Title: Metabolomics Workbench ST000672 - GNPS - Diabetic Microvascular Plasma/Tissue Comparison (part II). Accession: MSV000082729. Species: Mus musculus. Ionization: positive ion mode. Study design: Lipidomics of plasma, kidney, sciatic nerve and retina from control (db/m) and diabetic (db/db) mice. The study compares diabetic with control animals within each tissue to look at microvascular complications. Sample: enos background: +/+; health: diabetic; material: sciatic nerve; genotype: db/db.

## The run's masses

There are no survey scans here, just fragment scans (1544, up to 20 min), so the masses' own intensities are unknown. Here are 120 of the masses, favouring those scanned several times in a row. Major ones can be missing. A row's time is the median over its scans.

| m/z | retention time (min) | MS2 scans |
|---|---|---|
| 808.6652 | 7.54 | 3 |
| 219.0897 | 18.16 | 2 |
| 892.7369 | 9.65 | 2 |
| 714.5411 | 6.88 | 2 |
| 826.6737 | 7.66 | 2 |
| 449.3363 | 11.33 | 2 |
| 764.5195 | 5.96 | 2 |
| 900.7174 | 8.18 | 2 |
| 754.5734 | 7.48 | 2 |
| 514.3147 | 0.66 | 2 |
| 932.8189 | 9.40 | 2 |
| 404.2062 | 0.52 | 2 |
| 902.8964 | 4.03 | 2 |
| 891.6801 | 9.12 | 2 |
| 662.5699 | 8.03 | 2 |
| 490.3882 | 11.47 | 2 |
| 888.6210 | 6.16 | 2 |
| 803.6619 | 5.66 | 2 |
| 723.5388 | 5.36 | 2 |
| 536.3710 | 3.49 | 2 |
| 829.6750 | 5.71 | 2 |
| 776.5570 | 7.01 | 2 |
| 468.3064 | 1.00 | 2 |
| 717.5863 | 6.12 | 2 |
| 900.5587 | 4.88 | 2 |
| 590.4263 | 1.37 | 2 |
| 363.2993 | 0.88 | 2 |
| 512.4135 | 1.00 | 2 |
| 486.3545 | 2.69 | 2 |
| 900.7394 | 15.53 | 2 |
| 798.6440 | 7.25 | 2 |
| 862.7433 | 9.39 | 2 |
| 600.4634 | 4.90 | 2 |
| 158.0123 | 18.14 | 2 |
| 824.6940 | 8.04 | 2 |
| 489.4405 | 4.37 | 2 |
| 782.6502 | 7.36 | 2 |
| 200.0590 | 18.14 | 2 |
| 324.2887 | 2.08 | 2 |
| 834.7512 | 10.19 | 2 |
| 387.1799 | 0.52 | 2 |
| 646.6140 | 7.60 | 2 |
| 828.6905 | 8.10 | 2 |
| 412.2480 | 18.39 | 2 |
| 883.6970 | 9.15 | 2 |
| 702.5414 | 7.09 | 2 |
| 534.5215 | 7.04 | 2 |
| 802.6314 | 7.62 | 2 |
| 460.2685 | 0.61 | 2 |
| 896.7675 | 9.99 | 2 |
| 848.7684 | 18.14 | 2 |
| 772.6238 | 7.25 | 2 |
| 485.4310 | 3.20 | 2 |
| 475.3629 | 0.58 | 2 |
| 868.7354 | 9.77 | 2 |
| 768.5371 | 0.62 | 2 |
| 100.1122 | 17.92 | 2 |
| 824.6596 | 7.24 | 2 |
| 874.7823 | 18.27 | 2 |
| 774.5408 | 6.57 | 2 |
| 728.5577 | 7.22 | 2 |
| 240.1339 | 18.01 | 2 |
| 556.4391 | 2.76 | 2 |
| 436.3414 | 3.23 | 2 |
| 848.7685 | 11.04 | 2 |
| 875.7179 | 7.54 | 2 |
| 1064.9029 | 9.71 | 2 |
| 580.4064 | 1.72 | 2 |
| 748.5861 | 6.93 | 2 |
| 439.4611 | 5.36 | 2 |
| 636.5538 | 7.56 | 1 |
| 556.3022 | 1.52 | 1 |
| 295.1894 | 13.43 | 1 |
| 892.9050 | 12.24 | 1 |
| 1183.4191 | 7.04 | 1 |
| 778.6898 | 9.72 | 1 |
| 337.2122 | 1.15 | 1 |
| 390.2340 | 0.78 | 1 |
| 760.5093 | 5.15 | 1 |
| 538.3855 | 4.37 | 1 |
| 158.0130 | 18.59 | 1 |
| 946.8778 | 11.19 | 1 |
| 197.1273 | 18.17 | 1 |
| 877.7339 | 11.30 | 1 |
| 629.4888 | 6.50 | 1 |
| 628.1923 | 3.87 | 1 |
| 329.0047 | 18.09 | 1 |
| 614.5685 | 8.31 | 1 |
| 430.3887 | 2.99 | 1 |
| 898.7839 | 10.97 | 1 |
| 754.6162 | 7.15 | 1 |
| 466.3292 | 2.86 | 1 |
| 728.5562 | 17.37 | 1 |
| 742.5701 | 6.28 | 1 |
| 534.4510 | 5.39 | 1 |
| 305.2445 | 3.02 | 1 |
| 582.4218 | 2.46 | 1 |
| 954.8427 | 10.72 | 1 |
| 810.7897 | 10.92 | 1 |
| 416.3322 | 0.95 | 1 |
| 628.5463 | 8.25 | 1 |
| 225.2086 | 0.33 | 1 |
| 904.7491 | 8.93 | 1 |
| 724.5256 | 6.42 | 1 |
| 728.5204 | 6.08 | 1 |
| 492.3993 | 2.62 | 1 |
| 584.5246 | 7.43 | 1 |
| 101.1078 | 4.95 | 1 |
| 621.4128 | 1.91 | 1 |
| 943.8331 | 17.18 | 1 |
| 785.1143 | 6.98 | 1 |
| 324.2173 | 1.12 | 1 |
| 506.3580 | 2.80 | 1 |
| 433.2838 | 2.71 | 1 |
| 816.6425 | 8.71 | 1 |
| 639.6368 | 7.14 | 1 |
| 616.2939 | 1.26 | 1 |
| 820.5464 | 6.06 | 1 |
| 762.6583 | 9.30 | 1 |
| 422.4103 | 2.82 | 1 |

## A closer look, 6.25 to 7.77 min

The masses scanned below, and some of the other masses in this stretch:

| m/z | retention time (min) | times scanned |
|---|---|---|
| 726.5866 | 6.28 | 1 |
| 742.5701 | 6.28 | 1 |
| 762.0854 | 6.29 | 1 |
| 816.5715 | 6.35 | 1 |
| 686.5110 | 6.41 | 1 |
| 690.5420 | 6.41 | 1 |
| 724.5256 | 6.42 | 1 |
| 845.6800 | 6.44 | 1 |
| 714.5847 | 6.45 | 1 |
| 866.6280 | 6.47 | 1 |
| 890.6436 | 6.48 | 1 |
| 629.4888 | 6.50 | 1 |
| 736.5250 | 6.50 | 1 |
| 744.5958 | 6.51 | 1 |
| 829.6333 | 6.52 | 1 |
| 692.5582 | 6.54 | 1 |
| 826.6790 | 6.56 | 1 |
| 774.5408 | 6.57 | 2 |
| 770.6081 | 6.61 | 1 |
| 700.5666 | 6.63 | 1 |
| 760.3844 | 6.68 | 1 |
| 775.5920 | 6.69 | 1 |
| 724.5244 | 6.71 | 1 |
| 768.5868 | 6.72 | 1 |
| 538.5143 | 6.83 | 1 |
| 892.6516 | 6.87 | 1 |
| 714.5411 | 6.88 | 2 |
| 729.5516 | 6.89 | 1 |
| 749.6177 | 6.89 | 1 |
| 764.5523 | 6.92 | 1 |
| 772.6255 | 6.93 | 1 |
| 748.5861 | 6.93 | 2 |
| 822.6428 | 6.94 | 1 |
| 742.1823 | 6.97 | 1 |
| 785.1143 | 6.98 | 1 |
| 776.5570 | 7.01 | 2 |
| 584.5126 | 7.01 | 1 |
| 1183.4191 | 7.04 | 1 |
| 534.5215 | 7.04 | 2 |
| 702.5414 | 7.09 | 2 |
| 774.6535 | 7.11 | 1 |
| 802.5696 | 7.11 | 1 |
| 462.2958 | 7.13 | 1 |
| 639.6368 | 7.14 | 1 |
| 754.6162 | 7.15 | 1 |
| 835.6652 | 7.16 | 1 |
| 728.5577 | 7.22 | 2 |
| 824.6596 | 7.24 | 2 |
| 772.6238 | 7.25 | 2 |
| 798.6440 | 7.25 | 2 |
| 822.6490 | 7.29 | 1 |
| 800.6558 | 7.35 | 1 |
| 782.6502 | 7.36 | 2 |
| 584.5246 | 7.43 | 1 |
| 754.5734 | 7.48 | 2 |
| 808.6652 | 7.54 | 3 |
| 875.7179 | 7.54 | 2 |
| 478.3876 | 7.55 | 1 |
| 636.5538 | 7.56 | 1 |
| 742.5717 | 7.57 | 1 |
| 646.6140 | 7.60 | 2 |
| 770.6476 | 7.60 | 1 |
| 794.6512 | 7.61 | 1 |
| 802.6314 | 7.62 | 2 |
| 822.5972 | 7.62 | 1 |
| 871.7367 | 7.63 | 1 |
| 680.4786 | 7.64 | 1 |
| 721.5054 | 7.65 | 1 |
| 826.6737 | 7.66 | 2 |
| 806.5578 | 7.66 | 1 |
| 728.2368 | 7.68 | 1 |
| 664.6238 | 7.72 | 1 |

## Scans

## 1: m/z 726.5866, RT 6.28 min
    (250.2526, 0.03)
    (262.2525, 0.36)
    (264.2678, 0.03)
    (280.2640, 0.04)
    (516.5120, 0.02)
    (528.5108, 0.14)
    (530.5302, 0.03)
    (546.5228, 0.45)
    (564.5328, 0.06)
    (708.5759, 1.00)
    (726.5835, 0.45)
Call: A weak lead: HexCer 36:2;O2, C42H79NO8, [M+H]+. (p = 0.60).
Assigned peaks:
- 262.2525 = C18H32N+
- 546.5228 = C36H68NO2+
- 564.5328 = C36H70NO3+
- 708.5759 = C42H78NO7+ loss of H2O
- 726.5835 = precursor

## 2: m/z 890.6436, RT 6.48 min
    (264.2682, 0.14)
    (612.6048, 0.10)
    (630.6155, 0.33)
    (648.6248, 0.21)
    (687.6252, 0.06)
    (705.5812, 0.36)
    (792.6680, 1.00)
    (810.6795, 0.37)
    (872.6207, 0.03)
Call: Ion formula C48H92NO11S+; adduct and structure open. (p = 1.00).
Assigned peaks:
- 264.2682 = C18H34N+
- 630.6155 = C42H80NO2+
- 687.6252 = C45H83O4+
- 810.6795 = C48H92NO8+ loss of SO3

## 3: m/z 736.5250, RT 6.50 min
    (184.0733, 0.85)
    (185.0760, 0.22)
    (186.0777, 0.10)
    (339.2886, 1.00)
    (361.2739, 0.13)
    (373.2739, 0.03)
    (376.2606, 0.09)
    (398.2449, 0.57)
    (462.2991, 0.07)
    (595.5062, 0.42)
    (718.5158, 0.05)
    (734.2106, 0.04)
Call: Best ion formula, uncertain: C42H75NO7P+. (p = 0.78).
Assigned peaks:
- 184.0733 = C5H15NO4P+
- 339.2886 = C21H39O3+
- 361.2739 = C23H37O3+
- 376.2606 = C19H39NO4P+
- 398.2449 = C21H37NO4P+
- 462.2991 = C23H45NO6P+
- 718.5158 = C42H73NO6P+ loss of H2O

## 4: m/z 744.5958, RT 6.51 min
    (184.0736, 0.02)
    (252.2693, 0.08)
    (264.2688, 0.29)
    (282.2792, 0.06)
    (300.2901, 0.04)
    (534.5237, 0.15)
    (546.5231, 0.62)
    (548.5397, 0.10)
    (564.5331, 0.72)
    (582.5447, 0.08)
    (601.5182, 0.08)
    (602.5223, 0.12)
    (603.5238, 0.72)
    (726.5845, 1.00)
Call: A weak lead: HexCer 36:1;O3, C42H81NO9, [M+H]+. (p = 0.54).
Assigned peaks:
- 252.2693 = C17H34N+
- 264.2688 = C18H34N+
- 282.2792 = C18H36NO+
- 300.2901 = C18H38NO2+
- 534.5237 = C35H68NO2+
- 546.5231 = C36H68NO2+
- 548.5397 = C36H70NO2+
- 564.5331 = C36H70NO3+
- 582.5447 = C36H72NO4+
- 601.5182 = C39H69O4+
- 726.5845 = C42H80NO8+ loss of H2O

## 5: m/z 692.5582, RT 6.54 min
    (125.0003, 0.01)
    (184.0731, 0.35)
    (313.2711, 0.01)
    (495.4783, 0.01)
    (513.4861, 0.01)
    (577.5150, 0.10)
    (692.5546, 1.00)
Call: ether phosphatidylcholine; PC O-30:0; C38H78NO7P; [M+H]+. Only the total of carbons and double bonds is known.
Assigned peaks:
- 184.0731 = C5H15NO4P+
- 692.5546 = precursor

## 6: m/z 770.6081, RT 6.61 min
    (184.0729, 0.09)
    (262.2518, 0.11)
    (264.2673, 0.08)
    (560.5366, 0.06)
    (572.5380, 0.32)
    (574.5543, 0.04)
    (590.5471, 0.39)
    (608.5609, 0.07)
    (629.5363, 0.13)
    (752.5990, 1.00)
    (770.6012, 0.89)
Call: Mass differences fit H2O to 752.5990, C6H12O6 to 590.5471.

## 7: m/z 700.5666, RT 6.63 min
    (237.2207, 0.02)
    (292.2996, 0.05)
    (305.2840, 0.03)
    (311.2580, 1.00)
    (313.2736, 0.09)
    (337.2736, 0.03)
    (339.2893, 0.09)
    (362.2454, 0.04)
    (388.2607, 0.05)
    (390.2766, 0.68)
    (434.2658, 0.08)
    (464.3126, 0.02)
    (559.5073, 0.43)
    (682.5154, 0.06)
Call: Best ion formula, uncertain: C40H79NO6P+. This ion alone may not settle the call. (p = 0.64).
Assigned peaks:
- 292.2996 = C20H38N+
- 311.2580 = C19H35O3+
- 313.2736 = C19H37O3+
- 339.2893 = C21H39O3+
- 388.2607 = C20H39NO4P+
- 390.2766 = C20H41NO4P+
- 434.2658 = C21H41NO6P+
- 559.5073 = C37H67O3+

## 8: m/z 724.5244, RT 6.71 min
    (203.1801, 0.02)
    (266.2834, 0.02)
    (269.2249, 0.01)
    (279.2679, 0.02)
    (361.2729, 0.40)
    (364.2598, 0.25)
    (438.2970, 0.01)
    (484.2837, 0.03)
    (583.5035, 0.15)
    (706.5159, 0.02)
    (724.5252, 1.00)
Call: A weak lead: PE O-36:5, C41H74NO7P, [M+H]+. (p = 0.59).
Assigned peaks:
- 266.2834 = C18H36N+
- 279.2679 = C19H35O+
- 361.2729 = C23H37O3+
- 364.2598 = C18H39NO4P+
- 484.2837 = C25H43NO6P+
- 706.5159 = C41H73NO6P+ loss of H2O
- 724.5252 = precursor

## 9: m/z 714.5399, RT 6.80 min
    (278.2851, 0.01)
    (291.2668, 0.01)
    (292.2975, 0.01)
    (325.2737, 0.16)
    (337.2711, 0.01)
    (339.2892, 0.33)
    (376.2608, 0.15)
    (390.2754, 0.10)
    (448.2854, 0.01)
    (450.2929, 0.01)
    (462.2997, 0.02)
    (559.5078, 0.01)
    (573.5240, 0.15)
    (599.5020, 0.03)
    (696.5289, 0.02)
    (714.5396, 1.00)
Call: Best ion formula, uncertain: C40H77NO7P+.
Assigned peaks:
- 325.2737 = C20H37O3+
- 339.2892 = C21H39O3+
- 376.2608 = C19H39NO4P+
- 390.2754 = C20H41NO4P+
- 462.2997 = C23H45NO6P+
- 573.5240 = C38H69O3+
- 599.5020 = C39H67O4+
- 696.5289 = C40H75NO6P+ loss of H2O
- 714.5396 = precursor

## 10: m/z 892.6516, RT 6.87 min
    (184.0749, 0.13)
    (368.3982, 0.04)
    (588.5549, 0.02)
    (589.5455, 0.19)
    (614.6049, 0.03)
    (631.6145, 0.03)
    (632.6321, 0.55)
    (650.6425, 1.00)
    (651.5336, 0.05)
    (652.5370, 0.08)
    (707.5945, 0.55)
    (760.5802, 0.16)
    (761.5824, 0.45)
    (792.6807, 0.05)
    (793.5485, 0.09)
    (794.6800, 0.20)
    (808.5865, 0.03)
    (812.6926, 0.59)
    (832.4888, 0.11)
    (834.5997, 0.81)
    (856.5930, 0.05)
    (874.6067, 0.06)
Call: A weak lead: SHexCer 42:1;O2, C48H93NO11S, [M+H]+. (p = 0.58).
Assigned peaks:
- 184.0749 = C12H10NO+
- 589.5455 = C38H71NO3+•
- 632.6321 = C42H82NO2+
- 650.6425 = C42H84NO3+
- 651.5336 = C40H75O4S+
- 707.5945 = C47H79O4+
- 760.5802 = C42H82NO8S+
- 793.5485 = C42H81O11S+ loss of C6H13N
- 812.6926 = C48H94NO8+ loss of SO3

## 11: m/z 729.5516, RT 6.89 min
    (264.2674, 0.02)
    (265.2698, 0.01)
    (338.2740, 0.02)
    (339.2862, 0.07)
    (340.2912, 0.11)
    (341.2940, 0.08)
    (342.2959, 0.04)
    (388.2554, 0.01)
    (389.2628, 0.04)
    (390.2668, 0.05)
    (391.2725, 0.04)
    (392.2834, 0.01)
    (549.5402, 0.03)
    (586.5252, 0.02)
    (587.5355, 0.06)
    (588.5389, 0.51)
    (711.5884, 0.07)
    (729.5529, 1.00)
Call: Best ion formula, uncertain: C40H78N2O7P+.
Assigned peaks:
- 341.2940 = C23H37N2+
- 729.5529 = precursor

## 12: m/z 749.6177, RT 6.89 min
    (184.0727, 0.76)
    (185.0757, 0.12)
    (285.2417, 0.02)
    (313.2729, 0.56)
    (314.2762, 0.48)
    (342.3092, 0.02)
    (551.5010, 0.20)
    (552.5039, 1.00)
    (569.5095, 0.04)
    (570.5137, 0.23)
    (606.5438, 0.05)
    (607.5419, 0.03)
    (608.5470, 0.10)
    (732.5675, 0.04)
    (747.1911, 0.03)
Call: A weak lead: PC O-33:1, C41H82NO7P, [M+NH4]+. (p = 0.64).
Assigned peaks:
- 184.0727 = C5H15NO4P+
- 313.2729 = C19H37O3+
- 551.5010 = C35H67O4+
- 606.5438 = C38H72NO4+

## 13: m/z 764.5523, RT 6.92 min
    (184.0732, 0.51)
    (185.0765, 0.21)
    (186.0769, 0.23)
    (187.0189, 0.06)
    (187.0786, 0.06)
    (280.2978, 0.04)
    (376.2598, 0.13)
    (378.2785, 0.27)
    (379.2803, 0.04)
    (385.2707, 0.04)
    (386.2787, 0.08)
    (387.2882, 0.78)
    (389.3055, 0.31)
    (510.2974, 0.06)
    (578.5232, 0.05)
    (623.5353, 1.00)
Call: Ion formula C44H79NO7P+; adduct and structure open. (p = 0.93).
Assigned peaks:
- 184.0732 = C5H15NO4P+
- 186.0769 = C8H12NO4+
- 376.2598 = C19H39NO4P+
- 385.2707 = C18H42O6P+
- 387.2882 = C25H39O3+
- 389.3055 = C25H41O3+
- 510.2974 = C27H45NO6P+
- 578.5232 = C33H73NO4P+

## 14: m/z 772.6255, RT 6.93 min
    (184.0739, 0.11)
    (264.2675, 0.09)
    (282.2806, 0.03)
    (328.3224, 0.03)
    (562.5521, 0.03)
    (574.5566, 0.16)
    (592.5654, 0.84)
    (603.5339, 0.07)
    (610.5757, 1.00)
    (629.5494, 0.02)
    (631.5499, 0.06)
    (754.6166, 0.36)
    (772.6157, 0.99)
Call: Mass differences fit H2O to 754.6166, C6H10O5 to 610.5757, C6H12O6 to 592.5654.

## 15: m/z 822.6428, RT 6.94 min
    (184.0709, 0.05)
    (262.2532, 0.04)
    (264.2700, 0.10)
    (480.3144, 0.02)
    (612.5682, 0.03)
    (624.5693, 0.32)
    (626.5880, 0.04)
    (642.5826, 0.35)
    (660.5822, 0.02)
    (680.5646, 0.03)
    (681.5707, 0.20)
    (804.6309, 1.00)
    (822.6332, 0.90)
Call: Mass differences fit H2O to 804.6309, C6H12O6 to 642.5826.

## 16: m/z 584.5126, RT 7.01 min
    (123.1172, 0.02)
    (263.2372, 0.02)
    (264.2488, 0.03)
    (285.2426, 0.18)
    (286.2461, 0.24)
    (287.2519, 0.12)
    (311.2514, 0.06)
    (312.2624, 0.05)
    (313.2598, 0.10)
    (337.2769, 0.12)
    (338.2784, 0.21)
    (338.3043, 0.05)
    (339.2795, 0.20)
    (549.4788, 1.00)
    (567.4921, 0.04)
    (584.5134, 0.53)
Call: Mass differences fit H2O + NH3 to 549.4788. Tentative formulas, best first: C37H66N3O2+ 0.21.

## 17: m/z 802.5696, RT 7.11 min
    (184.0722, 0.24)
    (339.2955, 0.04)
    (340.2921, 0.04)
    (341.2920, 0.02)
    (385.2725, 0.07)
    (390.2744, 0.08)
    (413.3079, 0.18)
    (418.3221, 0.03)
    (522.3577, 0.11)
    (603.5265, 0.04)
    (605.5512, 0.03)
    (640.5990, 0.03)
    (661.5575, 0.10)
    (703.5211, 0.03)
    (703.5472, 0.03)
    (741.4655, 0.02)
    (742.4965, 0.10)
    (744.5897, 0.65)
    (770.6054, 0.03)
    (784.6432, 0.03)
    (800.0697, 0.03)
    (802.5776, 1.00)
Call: Ion formula C47H81NO7P+; adduct and structure open. (p = 0.98).
Assigned peaks:
- 184.0722 = C5H15NO4P+
- 390.2744 = C20H41NO4P+
- 640.5990 = C43H78NO2+
- 661.5575 = C45H73O3+
- 703.5211 = C46H72O3P+
- 742.4965 = C44H71O7P+•
- 802.5776 = precursor

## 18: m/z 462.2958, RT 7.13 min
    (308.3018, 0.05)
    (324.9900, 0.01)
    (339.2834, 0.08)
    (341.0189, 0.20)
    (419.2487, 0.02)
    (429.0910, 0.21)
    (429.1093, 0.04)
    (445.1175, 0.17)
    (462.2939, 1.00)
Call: Reads as siloxane background ion. (p = 0.95)

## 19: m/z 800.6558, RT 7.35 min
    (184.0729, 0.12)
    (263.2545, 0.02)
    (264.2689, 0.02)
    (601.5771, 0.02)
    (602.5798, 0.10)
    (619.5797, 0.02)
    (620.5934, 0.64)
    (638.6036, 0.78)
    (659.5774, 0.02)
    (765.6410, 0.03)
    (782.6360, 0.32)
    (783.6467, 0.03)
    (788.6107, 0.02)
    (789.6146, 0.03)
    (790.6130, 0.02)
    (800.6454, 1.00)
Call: Probably HexCer 40:1;O3, C46H89NO9, as [M+H]+. (p = 0.84).
Assigned peaks:
- 602.5798 = C44H74+•
- 620.5934 = C40H78NO3+
- 638.6036 = C44H78O2+•

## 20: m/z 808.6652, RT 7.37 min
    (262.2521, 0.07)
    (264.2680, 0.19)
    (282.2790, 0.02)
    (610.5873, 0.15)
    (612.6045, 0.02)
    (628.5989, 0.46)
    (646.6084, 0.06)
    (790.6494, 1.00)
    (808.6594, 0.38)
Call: Ion formula C48H90NO8+; adduct and structure open.

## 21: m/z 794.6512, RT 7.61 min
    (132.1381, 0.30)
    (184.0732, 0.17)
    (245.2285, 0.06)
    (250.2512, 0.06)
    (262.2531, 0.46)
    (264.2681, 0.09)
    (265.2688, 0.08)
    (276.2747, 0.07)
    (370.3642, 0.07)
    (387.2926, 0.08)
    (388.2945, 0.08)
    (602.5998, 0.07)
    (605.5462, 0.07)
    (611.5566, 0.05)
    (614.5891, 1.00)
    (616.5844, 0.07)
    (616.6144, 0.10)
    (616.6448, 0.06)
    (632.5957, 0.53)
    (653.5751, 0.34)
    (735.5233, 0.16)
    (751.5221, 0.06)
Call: C47H88NO8+; most likely C47H89NO9 as [M+H-H2O]+. No structure assigned. (p = 0.86).
Assigned peaks:
- 132.1381 = C7H18NO+
- 250.2512 = C17H32N+
- 262.2531 = C18H32N+
- 264.2681 = C18H34N+
- 605.5462 = C39H73O4+
- 611.5566 = C38H75O5+
- 614.5891 = C41H76NO2+
- 632.5957 = C41H78NO3+
- 653.5751 = C40H77O6+

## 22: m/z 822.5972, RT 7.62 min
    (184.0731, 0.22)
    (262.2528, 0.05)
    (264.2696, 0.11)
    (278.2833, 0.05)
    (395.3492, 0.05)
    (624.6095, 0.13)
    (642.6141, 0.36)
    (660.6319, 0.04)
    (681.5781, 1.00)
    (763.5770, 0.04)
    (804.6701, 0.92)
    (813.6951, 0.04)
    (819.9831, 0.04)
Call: Ion formula C47H85NO8P+; adduct and structure open.

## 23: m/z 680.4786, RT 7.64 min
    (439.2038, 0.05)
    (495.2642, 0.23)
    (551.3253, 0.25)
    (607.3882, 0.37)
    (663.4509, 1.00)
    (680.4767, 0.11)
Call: [M+NH4]+ of C42H63O4P; probably Tris(2,4-di-tert-butylphenyl)phosphate, CC(C)(C)c1ccc(OP(=O)(Oc2ccc(C(C)(C)C)cc2C(C)(C)C)Oc2ccc(C(C)(C)C)cc2C(C)(C)C)c(C(C)(C)C)c1 or a near isomer. (p = 0.78).
Assigned peaks:
- 439.2038 = C26H32O4P+
- 495.2642 = C30H40O4P+
- 551.3253 = C34H48O4P+
- 607.3882 = C38H56O4P+ loss of C4H11N
- 663.4509 = C42H64O4P+ loss of NH3
- 680.4767 = precursor
Chance of each structure for C42H63O4P [M+NH4]+:
- Tris(2,4-di-tert-butylphenyl)phosphate, CC(C)(C)c1ccc(OP(=O)(Oc2ccc(C(C)(C)C)cc2C(C)(C)C)Oc2ccc(C(C)(C)C)cc2C(C)(C)C)c(C(C)(C)C)c1, p=36%
- tris(3,5-ditert-butylphenyl) phosphate, CC(C)(C)c1cc(OP(=O)(Oc2cc(C(C)(C)C)cc(C(C)(C)C)c2)Oc2cc(C(C)(C)C)cc(C(C)(C)C)c2)cc(C(C)(C)C)c1, p=4%
- something else, p=60%

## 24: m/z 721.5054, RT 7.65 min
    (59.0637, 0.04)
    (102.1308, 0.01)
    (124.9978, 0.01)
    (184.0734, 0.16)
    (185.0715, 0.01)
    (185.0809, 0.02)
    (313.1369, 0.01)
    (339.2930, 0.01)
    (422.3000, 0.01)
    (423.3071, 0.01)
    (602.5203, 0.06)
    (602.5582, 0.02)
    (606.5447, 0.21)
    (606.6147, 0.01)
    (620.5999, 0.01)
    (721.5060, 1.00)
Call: Best ion formula, uncertain: C44H70N2O4P+. This ion alone may not settle the call. (p = 0.87).
Assigned peaks:
- 184.0734 = C5H15NO4P+
- 602.5203 = C41H66N2O+•
- 606.5447 = C41H70N2O+•
- 721.5060 = precursor

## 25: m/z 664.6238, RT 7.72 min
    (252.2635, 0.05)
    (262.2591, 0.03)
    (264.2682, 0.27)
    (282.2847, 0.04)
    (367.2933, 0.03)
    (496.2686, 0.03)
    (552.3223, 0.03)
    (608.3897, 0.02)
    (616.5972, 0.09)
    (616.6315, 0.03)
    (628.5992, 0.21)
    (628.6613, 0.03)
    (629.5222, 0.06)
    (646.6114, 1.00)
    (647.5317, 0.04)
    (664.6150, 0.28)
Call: Tentative formulas, best first: C42H82NO4+ 0.94. If right, neutral C42H81NO4, [M+H]+. Assuming C42H82NO4+: assigned ions: 646.6114 C42H80NO3+, 628.5992 C42H78NO2+, 264.2682 C18H34N+.

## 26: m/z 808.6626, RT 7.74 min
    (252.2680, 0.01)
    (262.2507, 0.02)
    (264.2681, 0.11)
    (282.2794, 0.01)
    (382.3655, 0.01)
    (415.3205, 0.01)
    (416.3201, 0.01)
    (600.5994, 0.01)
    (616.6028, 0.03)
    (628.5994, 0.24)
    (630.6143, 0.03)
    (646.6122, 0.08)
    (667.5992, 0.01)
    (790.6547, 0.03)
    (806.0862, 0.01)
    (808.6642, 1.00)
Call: Lipid: HexCer 18:1;O2/24:2 (C48H89NO8, [M+H]+).
Assigned peaks:
- 252.2680 = C17H34N+
- 264.2681 = C18H34N+
- 282.2794 = C18H36NO+
- 616.6028 = C41H78NO2+
- 630.6143 = C42H80NO2+
- 646.6122 = C42H80NO3+
- 667.5992 = C45H79O3+
- 790.6547 = C48H88NO7+ loss of H2O
- 808.6642 = precursor

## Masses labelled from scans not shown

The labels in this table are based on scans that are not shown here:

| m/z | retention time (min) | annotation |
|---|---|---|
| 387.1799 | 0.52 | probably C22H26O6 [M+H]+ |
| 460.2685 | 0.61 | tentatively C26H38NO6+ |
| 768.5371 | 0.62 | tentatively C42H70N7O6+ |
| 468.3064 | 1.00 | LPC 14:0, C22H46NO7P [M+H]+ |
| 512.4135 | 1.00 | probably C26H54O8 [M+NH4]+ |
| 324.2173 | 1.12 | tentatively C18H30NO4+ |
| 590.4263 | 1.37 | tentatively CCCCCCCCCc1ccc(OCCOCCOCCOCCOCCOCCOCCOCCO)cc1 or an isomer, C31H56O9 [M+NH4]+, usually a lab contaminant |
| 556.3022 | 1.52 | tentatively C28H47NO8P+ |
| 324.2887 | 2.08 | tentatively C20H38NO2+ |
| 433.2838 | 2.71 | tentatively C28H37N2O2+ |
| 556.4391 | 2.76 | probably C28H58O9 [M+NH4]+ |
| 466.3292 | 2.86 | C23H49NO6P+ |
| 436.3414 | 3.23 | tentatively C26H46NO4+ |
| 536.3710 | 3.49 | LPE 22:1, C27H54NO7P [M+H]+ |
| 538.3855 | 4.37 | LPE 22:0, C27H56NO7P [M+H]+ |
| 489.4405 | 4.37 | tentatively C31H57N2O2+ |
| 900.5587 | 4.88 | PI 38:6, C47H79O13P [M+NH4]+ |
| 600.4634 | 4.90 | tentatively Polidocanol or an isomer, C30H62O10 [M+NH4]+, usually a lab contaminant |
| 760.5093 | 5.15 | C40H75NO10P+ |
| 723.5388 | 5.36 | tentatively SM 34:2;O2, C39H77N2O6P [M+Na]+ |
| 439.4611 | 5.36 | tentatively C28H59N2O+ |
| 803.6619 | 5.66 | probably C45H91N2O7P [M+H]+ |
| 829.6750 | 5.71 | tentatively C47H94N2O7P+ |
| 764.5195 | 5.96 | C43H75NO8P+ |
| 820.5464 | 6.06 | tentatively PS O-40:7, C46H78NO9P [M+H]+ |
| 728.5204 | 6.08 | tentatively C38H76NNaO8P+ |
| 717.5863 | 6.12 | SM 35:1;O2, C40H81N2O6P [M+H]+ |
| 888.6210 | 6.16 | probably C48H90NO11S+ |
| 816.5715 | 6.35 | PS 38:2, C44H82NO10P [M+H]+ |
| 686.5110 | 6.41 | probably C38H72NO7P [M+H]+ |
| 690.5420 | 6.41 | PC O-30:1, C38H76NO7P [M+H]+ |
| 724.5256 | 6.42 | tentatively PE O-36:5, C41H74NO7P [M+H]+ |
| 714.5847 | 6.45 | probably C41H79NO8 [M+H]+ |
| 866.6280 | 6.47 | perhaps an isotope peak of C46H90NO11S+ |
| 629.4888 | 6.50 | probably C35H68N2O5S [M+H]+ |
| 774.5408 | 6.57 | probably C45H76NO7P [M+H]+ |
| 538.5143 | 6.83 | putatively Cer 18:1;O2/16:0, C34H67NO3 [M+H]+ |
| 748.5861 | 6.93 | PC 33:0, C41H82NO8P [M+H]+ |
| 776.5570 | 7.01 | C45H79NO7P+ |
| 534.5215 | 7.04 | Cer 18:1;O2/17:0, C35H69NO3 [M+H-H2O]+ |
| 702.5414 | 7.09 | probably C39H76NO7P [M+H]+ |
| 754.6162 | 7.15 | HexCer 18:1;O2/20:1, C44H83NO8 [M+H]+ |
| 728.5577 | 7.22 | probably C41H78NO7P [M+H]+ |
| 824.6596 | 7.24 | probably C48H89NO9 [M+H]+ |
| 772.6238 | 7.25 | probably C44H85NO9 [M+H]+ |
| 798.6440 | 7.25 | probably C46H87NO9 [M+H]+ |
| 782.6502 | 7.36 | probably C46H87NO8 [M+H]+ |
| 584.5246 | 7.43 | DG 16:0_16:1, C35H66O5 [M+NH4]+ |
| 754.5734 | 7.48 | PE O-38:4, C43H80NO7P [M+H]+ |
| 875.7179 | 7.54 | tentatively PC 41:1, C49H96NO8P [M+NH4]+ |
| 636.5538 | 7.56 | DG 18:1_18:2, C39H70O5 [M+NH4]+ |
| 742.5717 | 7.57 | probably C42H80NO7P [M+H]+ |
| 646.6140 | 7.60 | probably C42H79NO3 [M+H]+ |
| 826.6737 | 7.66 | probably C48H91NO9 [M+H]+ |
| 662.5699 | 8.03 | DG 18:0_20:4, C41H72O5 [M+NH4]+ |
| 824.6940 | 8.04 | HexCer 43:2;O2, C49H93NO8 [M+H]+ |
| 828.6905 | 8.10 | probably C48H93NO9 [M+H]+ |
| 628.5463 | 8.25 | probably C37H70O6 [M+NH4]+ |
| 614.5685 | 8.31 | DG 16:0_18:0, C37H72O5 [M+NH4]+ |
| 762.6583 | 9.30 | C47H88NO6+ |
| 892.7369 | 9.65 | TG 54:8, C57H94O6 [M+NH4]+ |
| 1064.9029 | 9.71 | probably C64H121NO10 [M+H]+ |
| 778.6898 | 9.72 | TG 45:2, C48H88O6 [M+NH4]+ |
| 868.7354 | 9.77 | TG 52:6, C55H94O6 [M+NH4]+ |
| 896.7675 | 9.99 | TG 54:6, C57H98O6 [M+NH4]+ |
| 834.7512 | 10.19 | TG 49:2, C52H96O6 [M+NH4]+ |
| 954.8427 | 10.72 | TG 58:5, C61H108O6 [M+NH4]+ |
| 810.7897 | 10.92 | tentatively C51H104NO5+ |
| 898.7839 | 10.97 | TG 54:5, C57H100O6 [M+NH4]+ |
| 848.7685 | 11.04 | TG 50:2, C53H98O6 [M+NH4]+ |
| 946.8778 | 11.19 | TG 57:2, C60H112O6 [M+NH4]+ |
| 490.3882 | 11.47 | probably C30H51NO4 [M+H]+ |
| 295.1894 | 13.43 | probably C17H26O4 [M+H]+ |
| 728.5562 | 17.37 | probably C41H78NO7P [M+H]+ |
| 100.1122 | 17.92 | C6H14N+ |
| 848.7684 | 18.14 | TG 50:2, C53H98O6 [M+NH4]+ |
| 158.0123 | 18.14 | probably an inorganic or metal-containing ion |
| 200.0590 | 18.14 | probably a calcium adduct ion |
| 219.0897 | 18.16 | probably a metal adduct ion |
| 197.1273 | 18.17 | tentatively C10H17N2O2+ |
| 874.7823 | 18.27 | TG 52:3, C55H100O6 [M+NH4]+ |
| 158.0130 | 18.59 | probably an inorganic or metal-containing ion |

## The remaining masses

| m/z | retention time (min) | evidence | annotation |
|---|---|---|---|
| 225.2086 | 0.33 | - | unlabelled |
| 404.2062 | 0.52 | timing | probably [M+NH4]+ of the molecule that gives 387.1799 (C22H26O6) |
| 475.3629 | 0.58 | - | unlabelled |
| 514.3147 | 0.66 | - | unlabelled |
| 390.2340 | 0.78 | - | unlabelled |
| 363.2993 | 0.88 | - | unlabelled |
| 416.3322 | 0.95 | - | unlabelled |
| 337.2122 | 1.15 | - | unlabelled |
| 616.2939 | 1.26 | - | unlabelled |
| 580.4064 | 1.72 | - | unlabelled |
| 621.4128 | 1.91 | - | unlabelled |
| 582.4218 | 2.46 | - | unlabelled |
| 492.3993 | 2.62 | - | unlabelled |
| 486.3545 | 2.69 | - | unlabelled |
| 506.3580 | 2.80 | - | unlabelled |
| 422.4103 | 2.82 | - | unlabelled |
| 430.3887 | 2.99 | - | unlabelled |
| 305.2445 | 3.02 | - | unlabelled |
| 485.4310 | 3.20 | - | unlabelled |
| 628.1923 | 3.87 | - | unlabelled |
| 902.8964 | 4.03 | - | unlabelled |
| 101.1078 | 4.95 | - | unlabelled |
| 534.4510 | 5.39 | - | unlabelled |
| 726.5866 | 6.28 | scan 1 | tentatively HexCer 36:2;O2, C42H79NO8 [M+H]+ |
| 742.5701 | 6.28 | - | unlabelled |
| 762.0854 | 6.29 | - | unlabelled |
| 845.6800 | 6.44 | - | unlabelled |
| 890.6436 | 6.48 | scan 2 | C48H92NO11S+ |
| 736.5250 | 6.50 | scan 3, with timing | tentatively C42H75NO7P+, though it may just be [M+2Na-H]+ of the molecule that gives 692.5582 (PC O-30:0) |
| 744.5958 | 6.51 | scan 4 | tentatively HexCer 36:1;O3, C42H81NO9 [M+H]+ |
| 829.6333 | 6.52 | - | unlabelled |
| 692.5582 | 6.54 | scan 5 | PC O-30:0, C38H78NO7P [M+H]+ |
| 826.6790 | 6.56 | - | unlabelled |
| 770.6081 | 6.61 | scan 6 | unlabelled |
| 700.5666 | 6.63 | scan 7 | tentatively C40H79NO6P+ |
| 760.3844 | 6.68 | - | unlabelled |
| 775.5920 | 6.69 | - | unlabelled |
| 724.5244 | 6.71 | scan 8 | tentatively PE O-36:5, C41H74NO7P [M+H]+ |
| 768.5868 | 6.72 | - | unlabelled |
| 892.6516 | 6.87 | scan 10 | tentatively SHexCer 42:1;O2, C48H93NO11S [M+H]+ |
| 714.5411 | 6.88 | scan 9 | tentatively C40H77NO7P+ |
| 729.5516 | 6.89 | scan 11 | tentatively C40H78N2O7P+ |
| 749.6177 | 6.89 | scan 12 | tentatively PC O-33:1, C41H82NO7P [M+NH4]+ |
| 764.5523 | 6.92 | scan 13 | C44H79NO7P+ |
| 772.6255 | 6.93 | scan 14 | unlabelled |
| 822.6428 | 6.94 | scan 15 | unlabelled |
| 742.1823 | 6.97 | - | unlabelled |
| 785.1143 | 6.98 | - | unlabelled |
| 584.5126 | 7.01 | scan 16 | unlabelled |
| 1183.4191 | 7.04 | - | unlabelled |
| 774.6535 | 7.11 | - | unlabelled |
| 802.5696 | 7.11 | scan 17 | C47H81NO7P+ |
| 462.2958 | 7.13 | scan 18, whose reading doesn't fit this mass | unlabelled |
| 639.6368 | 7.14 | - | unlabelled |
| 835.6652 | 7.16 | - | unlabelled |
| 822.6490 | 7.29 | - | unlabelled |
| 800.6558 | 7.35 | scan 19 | likely HexCer 40:1;O3, C46H89NO9 [M+H]+ |
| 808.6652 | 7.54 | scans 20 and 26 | HexCer 18:1;O2/24:2, C48H89NO8 [M+H]+ |
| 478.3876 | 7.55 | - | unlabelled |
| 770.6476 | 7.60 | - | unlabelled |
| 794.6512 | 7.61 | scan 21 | probably C47H89NO9 [M+H-H2O]+ |
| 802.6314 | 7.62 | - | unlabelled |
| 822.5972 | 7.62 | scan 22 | probably C47H85NO8P+ |
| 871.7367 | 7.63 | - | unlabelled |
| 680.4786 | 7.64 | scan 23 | likely Tris(2,4-di-tert-butylphenyl)phosphate or an isomer, C42H63O4P [M+NH4]+, usually a lab contaminant |
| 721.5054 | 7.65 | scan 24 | tentatively C44H70N2O4P+ |
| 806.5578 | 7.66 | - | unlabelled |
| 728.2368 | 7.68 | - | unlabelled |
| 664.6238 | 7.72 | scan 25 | unlabelled |
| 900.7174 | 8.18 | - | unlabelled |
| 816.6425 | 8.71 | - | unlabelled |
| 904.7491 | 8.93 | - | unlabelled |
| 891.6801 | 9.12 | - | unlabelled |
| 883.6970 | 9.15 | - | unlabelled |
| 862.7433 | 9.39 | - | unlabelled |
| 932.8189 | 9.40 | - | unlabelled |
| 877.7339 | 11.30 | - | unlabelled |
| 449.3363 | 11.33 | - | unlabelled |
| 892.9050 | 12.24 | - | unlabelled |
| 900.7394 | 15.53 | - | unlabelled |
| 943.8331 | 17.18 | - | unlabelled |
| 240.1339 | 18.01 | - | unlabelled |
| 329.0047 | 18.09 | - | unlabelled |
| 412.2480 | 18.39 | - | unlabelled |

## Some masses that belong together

- At 0.52 min, 2 masses probably come from one molecule, C22H26O6: 387.1799 [M+H]+ and 404.2062 [M+NH4]+.